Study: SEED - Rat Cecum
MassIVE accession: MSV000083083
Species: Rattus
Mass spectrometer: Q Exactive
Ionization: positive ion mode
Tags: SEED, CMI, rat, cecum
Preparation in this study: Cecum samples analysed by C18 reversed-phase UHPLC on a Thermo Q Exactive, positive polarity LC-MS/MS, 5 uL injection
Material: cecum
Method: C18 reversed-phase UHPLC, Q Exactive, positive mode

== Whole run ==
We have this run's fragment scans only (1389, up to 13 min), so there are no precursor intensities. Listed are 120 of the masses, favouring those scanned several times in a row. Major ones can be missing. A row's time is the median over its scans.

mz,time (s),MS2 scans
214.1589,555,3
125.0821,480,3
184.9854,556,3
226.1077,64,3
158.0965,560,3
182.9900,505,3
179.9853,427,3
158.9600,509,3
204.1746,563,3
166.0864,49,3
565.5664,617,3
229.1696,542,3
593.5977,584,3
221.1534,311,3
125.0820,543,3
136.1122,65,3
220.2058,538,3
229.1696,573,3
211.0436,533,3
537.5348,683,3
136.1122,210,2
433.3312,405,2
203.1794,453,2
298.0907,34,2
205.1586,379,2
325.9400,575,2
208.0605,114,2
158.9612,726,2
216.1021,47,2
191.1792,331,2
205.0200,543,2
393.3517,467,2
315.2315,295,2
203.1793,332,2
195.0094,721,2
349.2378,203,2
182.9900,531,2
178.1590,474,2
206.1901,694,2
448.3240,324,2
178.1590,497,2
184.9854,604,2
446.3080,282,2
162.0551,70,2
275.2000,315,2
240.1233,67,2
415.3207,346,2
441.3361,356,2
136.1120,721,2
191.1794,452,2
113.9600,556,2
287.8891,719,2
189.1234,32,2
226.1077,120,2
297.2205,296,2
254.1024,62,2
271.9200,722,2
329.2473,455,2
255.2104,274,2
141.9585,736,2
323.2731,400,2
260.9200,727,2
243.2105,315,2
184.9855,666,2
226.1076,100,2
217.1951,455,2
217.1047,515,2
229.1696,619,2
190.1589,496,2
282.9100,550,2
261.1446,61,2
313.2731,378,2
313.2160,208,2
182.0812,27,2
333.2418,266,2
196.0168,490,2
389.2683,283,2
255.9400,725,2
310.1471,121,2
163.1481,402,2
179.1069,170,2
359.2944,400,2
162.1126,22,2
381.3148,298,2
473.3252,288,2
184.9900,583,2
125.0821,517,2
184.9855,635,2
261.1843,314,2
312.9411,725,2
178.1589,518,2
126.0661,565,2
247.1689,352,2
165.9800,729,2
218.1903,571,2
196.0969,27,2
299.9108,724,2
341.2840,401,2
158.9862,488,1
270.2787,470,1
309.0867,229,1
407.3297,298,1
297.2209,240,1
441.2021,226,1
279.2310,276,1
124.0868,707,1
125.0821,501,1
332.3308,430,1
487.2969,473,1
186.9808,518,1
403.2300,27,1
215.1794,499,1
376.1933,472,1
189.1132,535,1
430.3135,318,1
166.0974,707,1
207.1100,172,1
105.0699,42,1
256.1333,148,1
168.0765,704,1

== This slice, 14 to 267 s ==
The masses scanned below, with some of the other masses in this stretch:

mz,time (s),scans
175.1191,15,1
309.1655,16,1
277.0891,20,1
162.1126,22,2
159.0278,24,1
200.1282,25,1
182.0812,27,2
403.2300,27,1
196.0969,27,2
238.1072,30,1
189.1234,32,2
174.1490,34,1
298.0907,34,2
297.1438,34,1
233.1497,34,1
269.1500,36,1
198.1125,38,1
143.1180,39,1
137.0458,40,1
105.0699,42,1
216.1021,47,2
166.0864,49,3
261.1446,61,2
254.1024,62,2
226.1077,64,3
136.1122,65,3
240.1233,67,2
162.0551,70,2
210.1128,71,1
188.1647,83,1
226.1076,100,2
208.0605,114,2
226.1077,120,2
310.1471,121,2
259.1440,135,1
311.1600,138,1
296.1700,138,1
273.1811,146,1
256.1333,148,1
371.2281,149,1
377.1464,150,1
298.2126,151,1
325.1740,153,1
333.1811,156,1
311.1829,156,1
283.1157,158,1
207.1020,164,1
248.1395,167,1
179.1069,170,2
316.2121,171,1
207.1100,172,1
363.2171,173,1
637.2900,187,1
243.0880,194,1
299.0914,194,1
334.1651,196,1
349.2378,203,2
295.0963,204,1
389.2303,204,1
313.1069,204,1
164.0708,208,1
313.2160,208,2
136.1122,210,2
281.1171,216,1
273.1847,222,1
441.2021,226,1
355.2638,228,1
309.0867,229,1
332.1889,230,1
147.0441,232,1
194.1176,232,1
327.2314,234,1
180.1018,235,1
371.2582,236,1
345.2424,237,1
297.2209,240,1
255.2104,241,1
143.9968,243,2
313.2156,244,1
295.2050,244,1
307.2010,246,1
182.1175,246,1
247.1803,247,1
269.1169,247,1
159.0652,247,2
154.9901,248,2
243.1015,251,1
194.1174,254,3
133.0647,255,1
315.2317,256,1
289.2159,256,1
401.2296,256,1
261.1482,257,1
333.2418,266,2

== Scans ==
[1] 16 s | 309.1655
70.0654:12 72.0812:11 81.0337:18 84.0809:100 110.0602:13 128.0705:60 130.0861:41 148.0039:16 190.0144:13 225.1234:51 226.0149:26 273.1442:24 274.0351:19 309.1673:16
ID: Likely formula C12H24N2O7 ([M+H]+, ion C12H25N2O7+). (p = 0.95).
Peaks: 70.0654 C4H8N+ | 72.0812 C4H10N+ | 81.0337 C5H5O+ | 84.0809 C5H10N+ | 110.0602 C6H8NO+ | 128.0705 C6H10NO2+ | 130.0861 C6H12NO2+ | 225.1234 C11H17N2O3+ | 273.1442 C12H21N2O5+ (loss of 2 H2O) | 309.1673 precursor
Ranked candidates for C12H24N2O7 [M+H]+: fructosyl-lysine, NC(CCCCNCC(=O)C(O)C(O)C(O)CO)C(=O)O, p=0.27 | NCCCCC(NCC(=O)C(O)C(O)C(O)CO)C(=O)O, p=0.08 | NCCCCC(NCC1(O)OC(CO)C(O)C1O)C(=O)O, p=0.07 | e-Fructoselysine, NC(CCCCNCC1(O)OC(CO)C(O)C1O)C(=O)O, p=0.05 | Glucoselysine, NC(CCCCNC1C(O)OC(CO)C(O)C1O)C(=O)O, p=0.03 | something else, p=0.50

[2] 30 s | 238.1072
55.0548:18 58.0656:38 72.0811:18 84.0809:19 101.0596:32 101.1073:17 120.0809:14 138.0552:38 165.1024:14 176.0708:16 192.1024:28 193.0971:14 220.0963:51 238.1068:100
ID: Likely formula C12H15NO4 ([M+H]+, ion C12H16NO4+). (p = 0.90).
Peaks: 55.0548 C4H7+ | 58.0656 C3H8N+ | 72.0811 C4H10N+ | 84.0809 C5H10N+ | 101.0596 C5H9O2+ | 120.0809 C8H10N+ | 138.0552 C7H8NO2+ | 176.0708 C10H10NO2+ (loss of C2H6O2) | 192.1024 C11H14NO2+ (loss of CH2O2) | 220.0963 C12H14NO3+ (loss of H2O) | 238.1068 precursor
Ranked candidates for C12H15NO4 [M+H]+: 4-(4-carboxybutylamino)benzoic acid, O=C(O)CCCCNc1ccc(C(=O)O)cc1, p=0.16 | something else, p=0.84

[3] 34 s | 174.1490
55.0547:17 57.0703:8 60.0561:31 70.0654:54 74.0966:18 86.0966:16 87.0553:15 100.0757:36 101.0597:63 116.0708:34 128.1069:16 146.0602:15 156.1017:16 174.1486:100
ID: Likely formula C9H19NO2 ([M+H]+, ion C9H20NO2+). (p = 0.91).
Peaks: 55.0547 C4H7+ | 57.0703 C4H9+ | 70.0654 C4H8N+ | 74.0966 C4H12N+ | 86.0966 C5H12N+ (loss of C4H8O2) | 100.0757 C5H10NO+ (loss of C4H10O) | 101.0597 C5H9O2+ (loss of C4H11N) | 116.0708 C5H10NO2+ (loss of C4H10) | 128.1069 C7H14NO+ (loss of C2H6O) | 174.1486 precursor

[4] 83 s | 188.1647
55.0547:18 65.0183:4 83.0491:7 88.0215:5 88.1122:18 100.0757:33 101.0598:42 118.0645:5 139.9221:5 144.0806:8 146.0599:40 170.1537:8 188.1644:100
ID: Likely formula C10H21NO2 ([M+H]+, ion C10H22NO2+). (p = 0.97).
Peaks: 55.0547 C4H7+ | 83.0491 C5H7O+ | 88.1122 C5H14N+ | 100.0757 C5H10NO+ (loss of C5H12O) | 101.0598 C5H9O2+ (loss of C5H13N) | 170.1537 C10H20NO+ (loss of H2O) | 188.1644 precursor

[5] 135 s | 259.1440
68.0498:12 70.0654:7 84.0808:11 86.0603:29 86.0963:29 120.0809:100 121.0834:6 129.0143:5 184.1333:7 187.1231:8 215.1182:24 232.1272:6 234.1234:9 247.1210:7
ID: Tentative composition C15H19N2O2+. (p = 0.75).
Peaks: 68.0498 C4H6N+ | 70.0654 C4H8N+ | 84.0808 C5H10N+ | 86.0603 C4H8NO+ | 86.0963 C5H12N+ | 120.0809 C8H10N+ | 187.1231 C12H15N2+ (loss of C3H4O2) | 215.1182 C13H15N2O+ (loss of C2H4O)

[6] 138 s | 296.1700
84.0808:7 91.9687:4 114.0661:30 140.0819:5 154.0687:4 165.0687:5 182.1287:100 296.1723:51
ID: Low-mass fragments fit 140.0819 C6H10N3O+, 114.0661 C4H8N3O+, 84.0808 C5H10N+.

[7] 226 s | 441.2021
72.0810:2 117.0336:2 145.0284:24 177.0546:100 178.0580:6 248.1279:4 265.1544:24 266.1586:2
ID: Level 2: Diferuloyl putrescine | C24H28N2O6 | [M+H]+ | COc1cc(C=CC(=O)NCCCCNC(=O)C=Cc2ccc(O)c(OC)c2)ccc1O Stereochemistry is not determined.
Peaks: 117.0336 C8H5O+ | 145.0284 C9H5O2+ | 177.0546 C10H9O3+ feruloyl acylium | 248.1279 C14H18NO3+ (piece *CCCCNC(=O)C=Cc1ccc(O)c(OC)c1) | 265.1544 C14H21N2O3+ (piece *NCCCCNC(=O)C=Cc1ccc(O)c(OC)c1)

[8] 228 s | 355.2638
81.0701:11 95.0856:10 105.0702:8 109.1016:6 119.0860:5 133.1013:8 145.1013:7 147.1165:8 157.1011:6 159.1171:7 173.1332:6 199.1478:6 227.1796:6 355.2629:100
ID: Ion formula C24H35O2+; adduct and structure open. (p = 0.95). Likely class: Steroids and steroid derivatives.
Peaks: 81.0701 C6H9+ | 95.0856 C7H11+ | 105.0702 C8H9+ | 109.1016 C8H13+ | 119.0860 C9H11+ | 133.1013 C10H13+ | 145.1013 C11H13+ | 147.1165 C11H15+ | 157.1011 C12H13+ | 159.1171 C12H15+ | 173.1332 C13H17+ | 199.1478 C15H19+ | 227.1796 C17H23+ | 355.2629 precursor

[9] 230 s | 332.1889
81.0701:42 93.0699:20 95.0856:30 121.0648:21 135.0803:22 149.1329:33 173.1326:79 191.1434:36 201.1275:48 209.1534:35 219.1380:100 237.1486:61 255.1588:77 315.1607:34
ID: Ion formula C16H30NO4S+; adduct and structure open. (p = 0.90).
Peaks: 81.0701 C6H9+ | 93.0699 C7H9+ | 95.0856 C7H11+ | 121.0648 C8H9O+ | 135.0803 C9H11O+ | 149.1329 C11H17+ | 173.1326 C13H17+ | 191.1434 C13H19O+ | 201.1275 C14H17O+ | 209.1534 C13H21O2+ | 219.1380 C14H19O2+ | 237.1486 C14H21O3+ | 255.1588 C14H23O4+ (loss of C2H7NS)

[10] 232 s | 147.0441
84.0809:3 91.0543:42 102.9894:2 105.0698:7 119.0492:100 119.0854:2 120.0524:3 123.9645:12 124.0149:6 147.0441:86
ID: Ion formula C9H7O2+; adduct and structure open. (p = 1.00).
Peaks: 91.0543 C7H7+ (loss of C2O2) | 119.0492 C8H7O+ (loss of CO) | 147.0441 precursor

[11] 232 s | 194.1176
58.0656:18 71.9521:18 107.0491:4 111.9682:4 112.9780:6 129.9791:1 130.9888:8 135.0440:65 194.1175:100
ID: Likely formula C11H16NO2 ([M]+, ion C11H16NO2+). (p = 0.81).
Peaks: 58.0656 C3H8N+ | 107.0491 C7H7O+ (loss of C4H9NO) | 135.0440 C8H7O2+ (loss of C3H9N) | 194.1175 precursor
Ranked candidates for C11H16NO2 [M]+: (4-carboxyphenyl)methyl-trimethylazanium, C[N+](C)(C)Cc1ccc(C(=O)O)cc1, p=0.48 | (3-carboxyphenyl)methyl-trimethylazanium, C[N+](C)(C)Cc1cccc(C(=O)O)c1, p=0.03 | something else, p=0.49

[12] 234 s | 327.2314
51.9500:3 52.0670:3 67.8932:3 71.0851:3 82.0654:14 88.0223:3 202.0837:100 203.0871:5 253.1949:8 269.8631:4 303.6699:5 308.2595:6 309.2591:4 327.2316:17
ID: Ion formula C22H31O2+; adduct and structure open. This scan alone may not settle the call.

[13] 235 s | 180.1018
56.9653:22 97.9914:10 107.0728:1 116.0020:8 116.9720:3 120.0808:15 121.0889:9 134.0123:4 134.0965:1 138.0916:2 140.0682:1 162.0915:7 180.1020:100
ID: Ion formula C10H14NO2+; adduct and structure open.

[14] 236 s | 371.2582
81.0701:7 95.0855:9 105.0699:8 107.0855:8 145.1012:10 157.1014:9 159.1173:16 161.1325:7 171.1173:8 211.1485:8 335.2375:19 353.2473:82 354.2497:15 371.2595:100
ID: Ion formula C24H35O3+; adduct and structure open. (p = 1.00). Likely class: Steroids and steroid derivatives.
Peaks: 81.0701 C6H9+ | 95.0855 C7H11+ | 105.0699 C8H9+ | 107.0855 C8H11+ | 145.1012 C11H13+ | 157.1014 C12H13+ | 159.1173 C12H15+ | 161.1325 C12H17+ | 171.1173 C13H15+ | 211.1485 C16H19+ | 335.2375 C24H31O+ (loss of 2 H2O) | 353.2473 C24H33O2+ (loss of H2O) | 371.2595 precursor

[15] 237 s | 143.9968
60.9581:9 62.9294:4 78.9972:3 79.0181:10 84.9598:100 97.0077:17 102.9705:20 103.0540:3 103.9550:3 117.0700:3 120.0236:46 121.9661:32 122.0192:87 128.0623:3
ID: Reads as inorganic or metal-containing ion. This scan alone may not settle the call. (p = 0.78)

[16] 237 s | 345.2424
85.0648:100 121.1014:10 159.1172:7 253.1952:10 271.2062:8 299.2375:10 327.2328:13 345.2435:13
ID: Ion formula C22H33O3+; adduct and structure open. (p = 1.00).
Peaks: 85.0648 C5H9O+ | 121.1014 C9H13+ | 159.1172 C12H15+ | 253.1952 C19H25+ (loss of C3H8O3) | 271.2062 C19H27O+ (loss of C3H6O2) | 299.2375 C21H31O+ (loss of CH2O2) | 327.2328 C22H31O2+ (loss of H2O) | 345.2435 precursor

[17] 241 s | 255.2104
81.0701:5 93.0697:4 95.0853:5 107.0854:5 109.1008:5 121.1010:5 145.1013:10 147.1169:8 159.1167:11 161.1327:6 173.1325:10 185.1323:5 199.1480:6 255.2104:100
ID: Ion formula C19H27+; adduct and structure open. (p = 1.00). Likely class: Steroids and steroid derivatives.
Peaks: 81.0701 C6H9+ | 93.0697 C7H9+ | 95.0853 C7H11+ | 107.0854 C8H11+ | 109.1008 C8H13+ | 121.1010 C9H13+ | 145.1013 C11H13+ | 147.1169 C11H15+ | 159.1167 C12H15+ (loss of C7H12) | 161.1327 C12H17+ (loss of C7H10) | 173.1325 C13H17+ (loss of C6H10) | 185.1323 C14H17+ (loss of C5H10) | 199.1480 C15H19+ (loss of C4H8) | 255.2104 precursor

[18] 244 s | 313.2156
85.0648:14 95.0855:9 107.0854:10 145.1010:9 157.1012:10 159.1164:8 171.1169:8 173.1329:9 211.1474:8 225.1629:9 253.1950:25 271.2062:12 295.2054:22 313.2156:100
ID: Ion formula C21H29O2+; adduct and structure open. (p = 1.00).
Peaks: 85.0648 C5H9O+ | 95.0855 C7H11+ | 107.0854 C8H11+ | 145.1010 C11H13+ | 157.1012 C12H13+ | 159.1164 C12H15+ | 171.1169 C13H15+ | 173.1329 C13H17+ | 211.1474 C16H19+ | 225.1629 C17H21+ (loss of C4H8O2) | 253.1950 C19H25+ (loss of C2H4O2) | 271.2062 C19H27O+ (loss of C2H2O) | 295.2054 C21H27O+ (loss of H2O) | 313.2156 precursor

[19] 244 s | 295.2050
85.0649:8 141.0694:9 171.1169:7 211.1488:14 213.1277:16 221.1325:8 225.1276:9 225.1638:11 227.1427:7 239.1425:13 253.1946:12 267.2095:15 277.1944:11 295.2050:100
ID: Ion formula C21H27O+; adduct and structure open. (p = 0.92).
Peaks: 85.0649 C5H9O+ | 141.0694 C11H9+ | 171.1169 C13H15+ | 211.1488 C16H19+ (loss of C5H8O) | 213.1277 C15H17O+ (loss of C6H10) | 221.1325 C17H17+ (loss of C4H10O) | 225.1276 C16H17O+ (loss of C5H10) | 225.1638 C17H21+ (loss of C4H6O) | 227.1427 C16H19O+ (loss of C5H8) | 239.1425 C17H19O+ (loss of C4H8) | 253.1946 C19H25+ (loss of C2H2O) | 267.2095 C20H27+ (loss of CO) | 277.1944 C21H25+ (loss of H2O) | 295.2050 precursor

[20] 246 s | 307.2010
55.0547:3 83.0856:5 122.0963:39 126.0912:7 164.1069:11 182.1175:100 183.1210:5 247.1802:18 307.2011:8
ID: Tentative composition C17H27N2O3+. (p = 0.51).
Peaks: 83.0856 C6H11+ | 122.0963 C8H12N+ | 126.0912 C7H12NO+ | 164.1069 C10H14NO+ | 182.1175 C10H16NO2+ | 247.1802 C15H23N2O+ (loss of C2H4O2) | 307.2011 precursor

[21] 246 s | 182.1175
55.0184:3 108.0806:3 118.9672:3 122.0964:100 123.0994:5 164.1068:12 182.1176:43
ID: Ion formula C10H16NO2+; adduct and structure open. (p = 1.00).
Peaks: 122.0964 C8H12N+ (loss of C2H4O2) | 164.1068 C10H14NO+ (loss of H2O) | 182.1176 precursor

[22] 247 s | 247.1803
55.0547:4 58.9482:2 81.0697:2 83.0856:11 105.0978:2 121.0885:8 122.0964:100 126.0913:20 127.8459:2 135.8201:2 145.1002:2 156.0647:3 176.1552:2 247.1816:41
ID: Ion formula C15H23N2O+; adduct and structure open. (p = 0.98).
Peaks: 55.0547 C4H7+ | 83.0856 C6H11+ | 122.0964 C8H12N+ | 126.0913 C7H12NO+ | 247.1816 precursor

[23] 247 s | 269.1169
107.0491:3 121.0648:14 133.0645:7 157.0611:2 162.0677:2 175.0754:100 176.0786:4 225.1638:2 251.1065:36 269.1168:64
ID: Ion formula C17H17O3+; adduct and structure open. (p = 1.00).
Peaks: 121.0648 C8H9O+ | 133.0645 C9H9O+ | 175.0754 C11H11O2+ (loss of C6H6O) | 251.1065 C17H15O2+ (loss of H2O) | 269.1168 precursor
Ranked candidates: Diphenolic acid, CC(CCC(=O)O)(c1ccc(O)cc1)c1ccc(O)cc1 as [M+H-H2O]+, p=0.29 | CC(=O)C(=Cc1ccc(O)cc1)Cc1ccc(O)cc1 as [M+H]+, p=0.06 | something else, p=0.65

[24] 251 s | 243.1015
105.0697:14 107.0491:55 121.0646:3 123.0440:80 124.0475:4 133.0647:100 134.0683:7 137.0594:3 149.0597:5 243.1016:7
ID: Equol, C15H14O3, [M+H]+, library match (level 2). SMILES Oc1ccc(C2COc3cc(O)ccc3C2)cc1.
Peaks: 105.0697 C8H9+ | 107.0491 C7H7O+ hydroxybenzyl | 121.0646 C8H9O+ | 123.0440 C7H7O2+ | 133.0647 C9H9O+ | 137.0594 C8H9O2+ | 149.0597 C9H9O2+ (piece *C1COc2cc(O)ccc2C1) | 243.1016 precursor

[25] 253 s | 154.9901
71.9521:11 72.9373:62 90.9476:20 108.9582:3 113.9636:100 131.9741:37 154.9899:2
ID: Reads as inorganic or metal-containing ion. (p = 0.80)

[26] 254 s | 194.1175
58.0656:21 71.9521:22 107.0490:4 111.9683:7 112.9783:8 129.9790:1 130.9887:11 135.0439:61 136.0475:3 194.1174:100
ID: Likely formula C11H16NO2 ([M]+, ion C11H16NO2+). (p = 0.81).
Peaks: 58.0656 C3H8N+ | 107.0490 C7H7O+ (loss of C4H9NO) | 135.0439 C8H7O2+ (loss of C3H9N) | 194.1174 precursor
Ranked candidates for C11H16NO2 [M]+: (4-carboxyphenyl)methyl-trimethylazanium, C[N+](C)(C)Cc1ccc(C(=O)O)cc1, p=0.48 | (3-carboxyphenyl)methyl-trimethylazanium, C[N+](C)(C)Cc1cccc(C(=O)O)c1, p=0.03 | something else, p=0.49

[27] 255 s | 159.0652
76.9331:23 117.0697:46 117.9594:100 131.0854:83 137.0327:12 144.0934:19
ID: Tentative composition C7H11O4+. This scan alone may not settle the call.

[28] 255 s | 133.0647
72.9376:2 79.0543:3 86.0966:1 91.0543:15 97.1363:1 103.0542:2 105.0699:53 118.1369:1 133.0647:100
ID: Ion formula C9H9O+; adduct and structure open. (p = 1.00).
Peaks: 79.0543 C6H7+ (loss of C3H2O) | 91.0543 C7H7+ (loss of C2H2O) | 105.0699 C8H9+ (loss of CO) | 133.0647 precursor

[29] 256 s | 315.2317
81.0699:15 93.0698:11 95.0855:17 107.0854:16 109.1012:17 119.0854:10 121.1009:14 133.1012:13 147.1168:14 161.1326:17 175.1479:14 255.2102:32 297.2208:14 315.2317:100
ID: Ion formula C21H31O2+; adduct and structure open. (p = 1.00).
Peaks: 81.0699 C6H9+ | 93.0698 C7H9+ | 95.0855 C7H11+ | 107.0854 C8H11+ | 109.1012 C8H13+ | 119.0854 C9H11+ | 121.1009 C9H13+ | 133.1012 C10H13+ | 147.1168 C11H15+ | 161.1326 C12H17+ | 175.1479 C13H19+ | 255.2102 C19H27+ (loss of C2H4O2) | 297.2208 C21H29O+ (loss of H2O) | 315.2317 precursor

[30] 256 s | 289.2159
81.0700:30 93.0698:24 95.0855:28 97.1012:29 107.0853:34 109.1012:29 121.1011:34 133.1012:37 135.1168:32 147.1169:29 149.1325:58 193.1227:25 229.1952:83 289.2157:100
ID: Ion formula C19H29O2+; adduct and structure open. (p = 1.00).
Peaks: 81.0700 C6H9+ | 93.0698 C7H9+ | 95.0855 C7H11+ | 97.1012 C7H13+ | 107.0853 C8H11+ | 109.1012 C8H13+ | 121.1011 C9H13+ | 133.1012 C10H13+ | 135.1168 C10H15+ | 147.1169 C11H15+ | 149.1325 C11H17+ | 193.1227 C12H17O2+ (loss of C7H12) | 229.1952 C17H25+ (loss of C2H4O2) | 289.2157 precursor

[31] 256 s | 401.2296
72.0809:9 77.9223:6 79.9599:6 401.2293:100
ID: Tentative composition C22H34NaO5+. This ion alone may not settle the call.

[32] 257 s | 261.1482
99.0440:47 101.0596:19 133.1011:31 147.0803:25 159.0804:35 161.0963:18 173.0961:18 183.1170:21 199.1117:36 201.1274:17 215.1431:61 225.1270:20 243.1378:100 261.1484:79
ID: Likely formula C16H20O3 ([M+H]+, ion C16H21O3+). (p = 0.81).
Peaks: 99.0440 C5H7O2+ | 101.0596 C5H9O2+ | 133.1011 C10H13+ | 147.0803 C10H11O+ | 159.0804 C11H11O+ | 161.0963 C11H13O+ | 173.0961 C12H13O+ (loss of C4H8O2) | 183.1170 C14H15+ (loss of C2H6O3) | 199.1117 C14H15O+ (loss of C2H6O2) | 201.1274 C14H17O+ (loss of C2H4O2) | 215.1431 C15H19O+ (loss of CH2O2) | 225.1270 C16H17O+ (loss of 2 H2O) | 243.1378 C16H19O2+ (loss of H2O) | 261.1484 precursor
Ranked candidates: CC(O)C=CC1C=CC(=O)C1=CCCCCCC(=O)O as [M+H-H2O]+, p=0.07 | CC=CCC1C=CC(=O)C1=CCC1CCCC(=O)O1 as [M+H]+, p=0.05 | something else, p=0.88

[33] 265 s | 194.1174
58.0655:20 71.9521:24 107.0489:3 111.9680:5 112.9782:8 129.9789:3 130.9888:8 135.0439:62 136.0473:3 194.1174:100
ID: Likely formula C11H16NO2 ([M]+, ion C11H16NO2+). (p = 0.81).
Peaks: 58.0655 C3H8N+ | 107.0489 C7H7O+ (loss of C4H9NO) | 135.0439 C8H7O2+ (loss of C3H9N) | 194.1174 precursor
Ranked candidates for C11H16NO2 [M]+: (4-carboxyphenyl)methyl-trimethylazanium, C[N+](C)(C)Cc1ccc(C(=O)O)cc1, p=0.48 | (3-carboxyphenyl)methyl-trimethylazanium, C[N+](C)(C)Cc1cccc(C(=O)O)c1, p=0.03 | something else, p=0.49

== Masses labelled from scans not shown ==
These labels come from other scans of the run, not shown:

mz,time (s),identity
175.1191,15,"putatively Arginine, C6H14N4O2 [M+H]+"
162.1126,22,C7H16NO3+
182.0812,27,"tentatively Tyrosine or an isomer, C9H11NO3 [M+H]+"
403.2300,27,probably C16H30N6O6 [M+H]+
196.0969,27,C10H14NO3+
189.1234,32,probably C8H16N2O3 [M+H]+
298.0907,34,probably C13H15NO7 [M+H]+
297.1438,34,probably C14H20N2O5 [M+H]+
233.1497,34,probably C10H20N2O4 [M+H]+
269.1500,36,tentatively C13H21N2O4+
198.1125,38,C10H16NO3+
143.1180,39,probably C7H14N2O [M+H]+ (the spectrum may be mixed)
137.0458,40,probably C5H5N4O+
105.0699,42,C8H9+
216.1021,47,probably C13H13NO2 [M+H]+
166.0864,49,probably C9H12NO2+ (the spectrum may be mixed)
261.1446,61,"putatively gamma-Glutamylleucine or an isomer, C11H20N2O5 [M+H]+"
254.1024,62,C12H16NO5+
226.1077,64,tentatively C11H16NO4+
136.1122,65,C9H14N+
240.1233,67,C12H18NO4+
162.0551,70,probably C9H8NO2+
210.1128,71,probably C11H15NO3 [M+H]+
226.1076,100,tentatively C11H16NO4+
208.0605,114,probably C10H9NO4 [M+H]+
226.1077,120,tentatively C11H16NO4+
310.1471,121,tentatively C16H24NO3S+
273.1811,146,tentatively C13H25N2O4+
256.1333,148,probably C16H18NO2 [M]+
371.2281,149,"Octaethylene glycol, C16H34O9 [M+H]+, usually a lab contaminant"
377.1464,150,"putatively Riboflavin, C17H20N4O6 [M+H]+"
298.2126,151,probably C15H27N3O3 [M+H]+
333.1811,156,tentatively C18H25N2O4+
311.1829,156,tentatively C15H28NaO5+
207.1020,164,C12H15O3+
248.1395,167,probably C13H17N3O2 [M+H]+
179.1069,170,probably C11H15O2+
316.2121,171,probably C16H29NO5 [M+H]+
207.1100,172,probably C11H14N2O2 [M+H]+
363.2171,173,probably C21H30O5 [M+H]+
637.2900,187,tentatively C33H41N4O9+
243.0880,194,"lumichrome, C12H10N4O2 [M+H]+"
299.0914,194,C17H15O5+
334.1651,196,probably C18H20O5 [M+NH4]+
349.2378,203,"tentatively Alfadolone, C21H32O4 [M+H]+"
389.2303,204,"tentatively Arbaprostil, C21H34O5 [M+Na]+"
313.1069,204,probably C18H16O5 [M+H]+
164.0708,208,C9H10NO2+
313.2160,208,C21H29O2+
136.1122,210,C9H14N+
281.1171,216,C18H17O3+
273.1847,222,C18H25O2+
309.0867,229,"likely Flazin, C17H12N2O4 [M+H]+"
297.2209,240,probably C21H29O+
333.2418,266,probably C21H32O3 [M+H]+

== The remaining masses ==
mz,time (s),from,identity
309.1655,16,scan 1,probably C12H24N2O7 [M+H]+
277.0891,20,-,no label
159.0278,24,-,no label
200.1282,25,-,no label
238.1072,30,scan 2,probably C12H15NO4 [M+H]+
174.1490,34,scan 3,probably C9H19NO2 [M+H]+
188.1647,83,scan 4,probably C10H21NO2 [M+H]+
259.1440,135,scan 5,tentatively C15H19N2O2+
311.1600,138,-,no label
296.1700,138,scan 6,no label
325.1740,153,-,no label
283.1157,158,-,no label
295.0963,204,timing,probably [M+H-H2O]+ of the molecule that gives 313.1069 (C18H16O5)
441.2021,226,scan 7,"putatively Diferuloyl putrescine, C24H28N2O6 [M+H]+"
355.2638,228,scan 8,C24H35O2+
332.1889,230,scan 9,C16H30NO4S+
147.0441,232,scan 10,C9H7O2+
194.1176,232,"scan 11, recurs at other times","probably C11H16NO2 [M]+ (perhaps background, or a peak's tail)"
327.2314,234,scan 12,probably C22H31O2+
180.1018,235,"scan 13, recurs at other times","probably C10H14NO2+ (perhaps background, or a peak's tail)"
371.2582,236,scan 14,C24H35O3+
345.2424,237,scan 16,C22H33O3+
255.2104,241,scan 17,C19H27+
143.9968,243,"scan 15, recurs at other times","probably an inorganic or metal-containing ion (perhaps background, or a peak's tail)"
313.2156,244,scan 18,C21H29O2+
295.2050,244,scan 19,C21H27O+
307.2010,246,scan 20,tentatively C17H27N2O3+
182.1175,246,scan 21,C10H16NO2+
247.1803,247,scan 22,C15H23N2O+
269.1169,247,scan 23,C17H17O3+
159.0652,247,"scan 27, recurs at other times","tentatively C7H11O4+ (perhaps background, or a peak's tail)"
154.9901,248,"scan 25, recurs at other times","probably an inorganic or metal-containing ion (perhaps background, or a peak's tail)"
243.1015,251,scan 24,"putatively Equol, C15H14O3 [M+H]+"
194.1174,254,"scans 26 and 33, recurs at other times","probably C11H16NO2 [M]+ (perhaps background, or a peak's tail)"
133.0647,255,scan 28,C9H9O+
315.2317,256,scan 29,C21H31O2+
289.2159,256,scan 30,C19H29O2+
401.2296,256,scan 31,tentatively C22H34NaO5+
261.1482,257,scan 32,probably C16H20O3 [M+H]+

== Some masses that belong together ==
- At 204 s, 2 masses probably come from one molecule, C18H16O5: 313.1069 [M+H]+ and 295.0963 [M+H-H2O]+.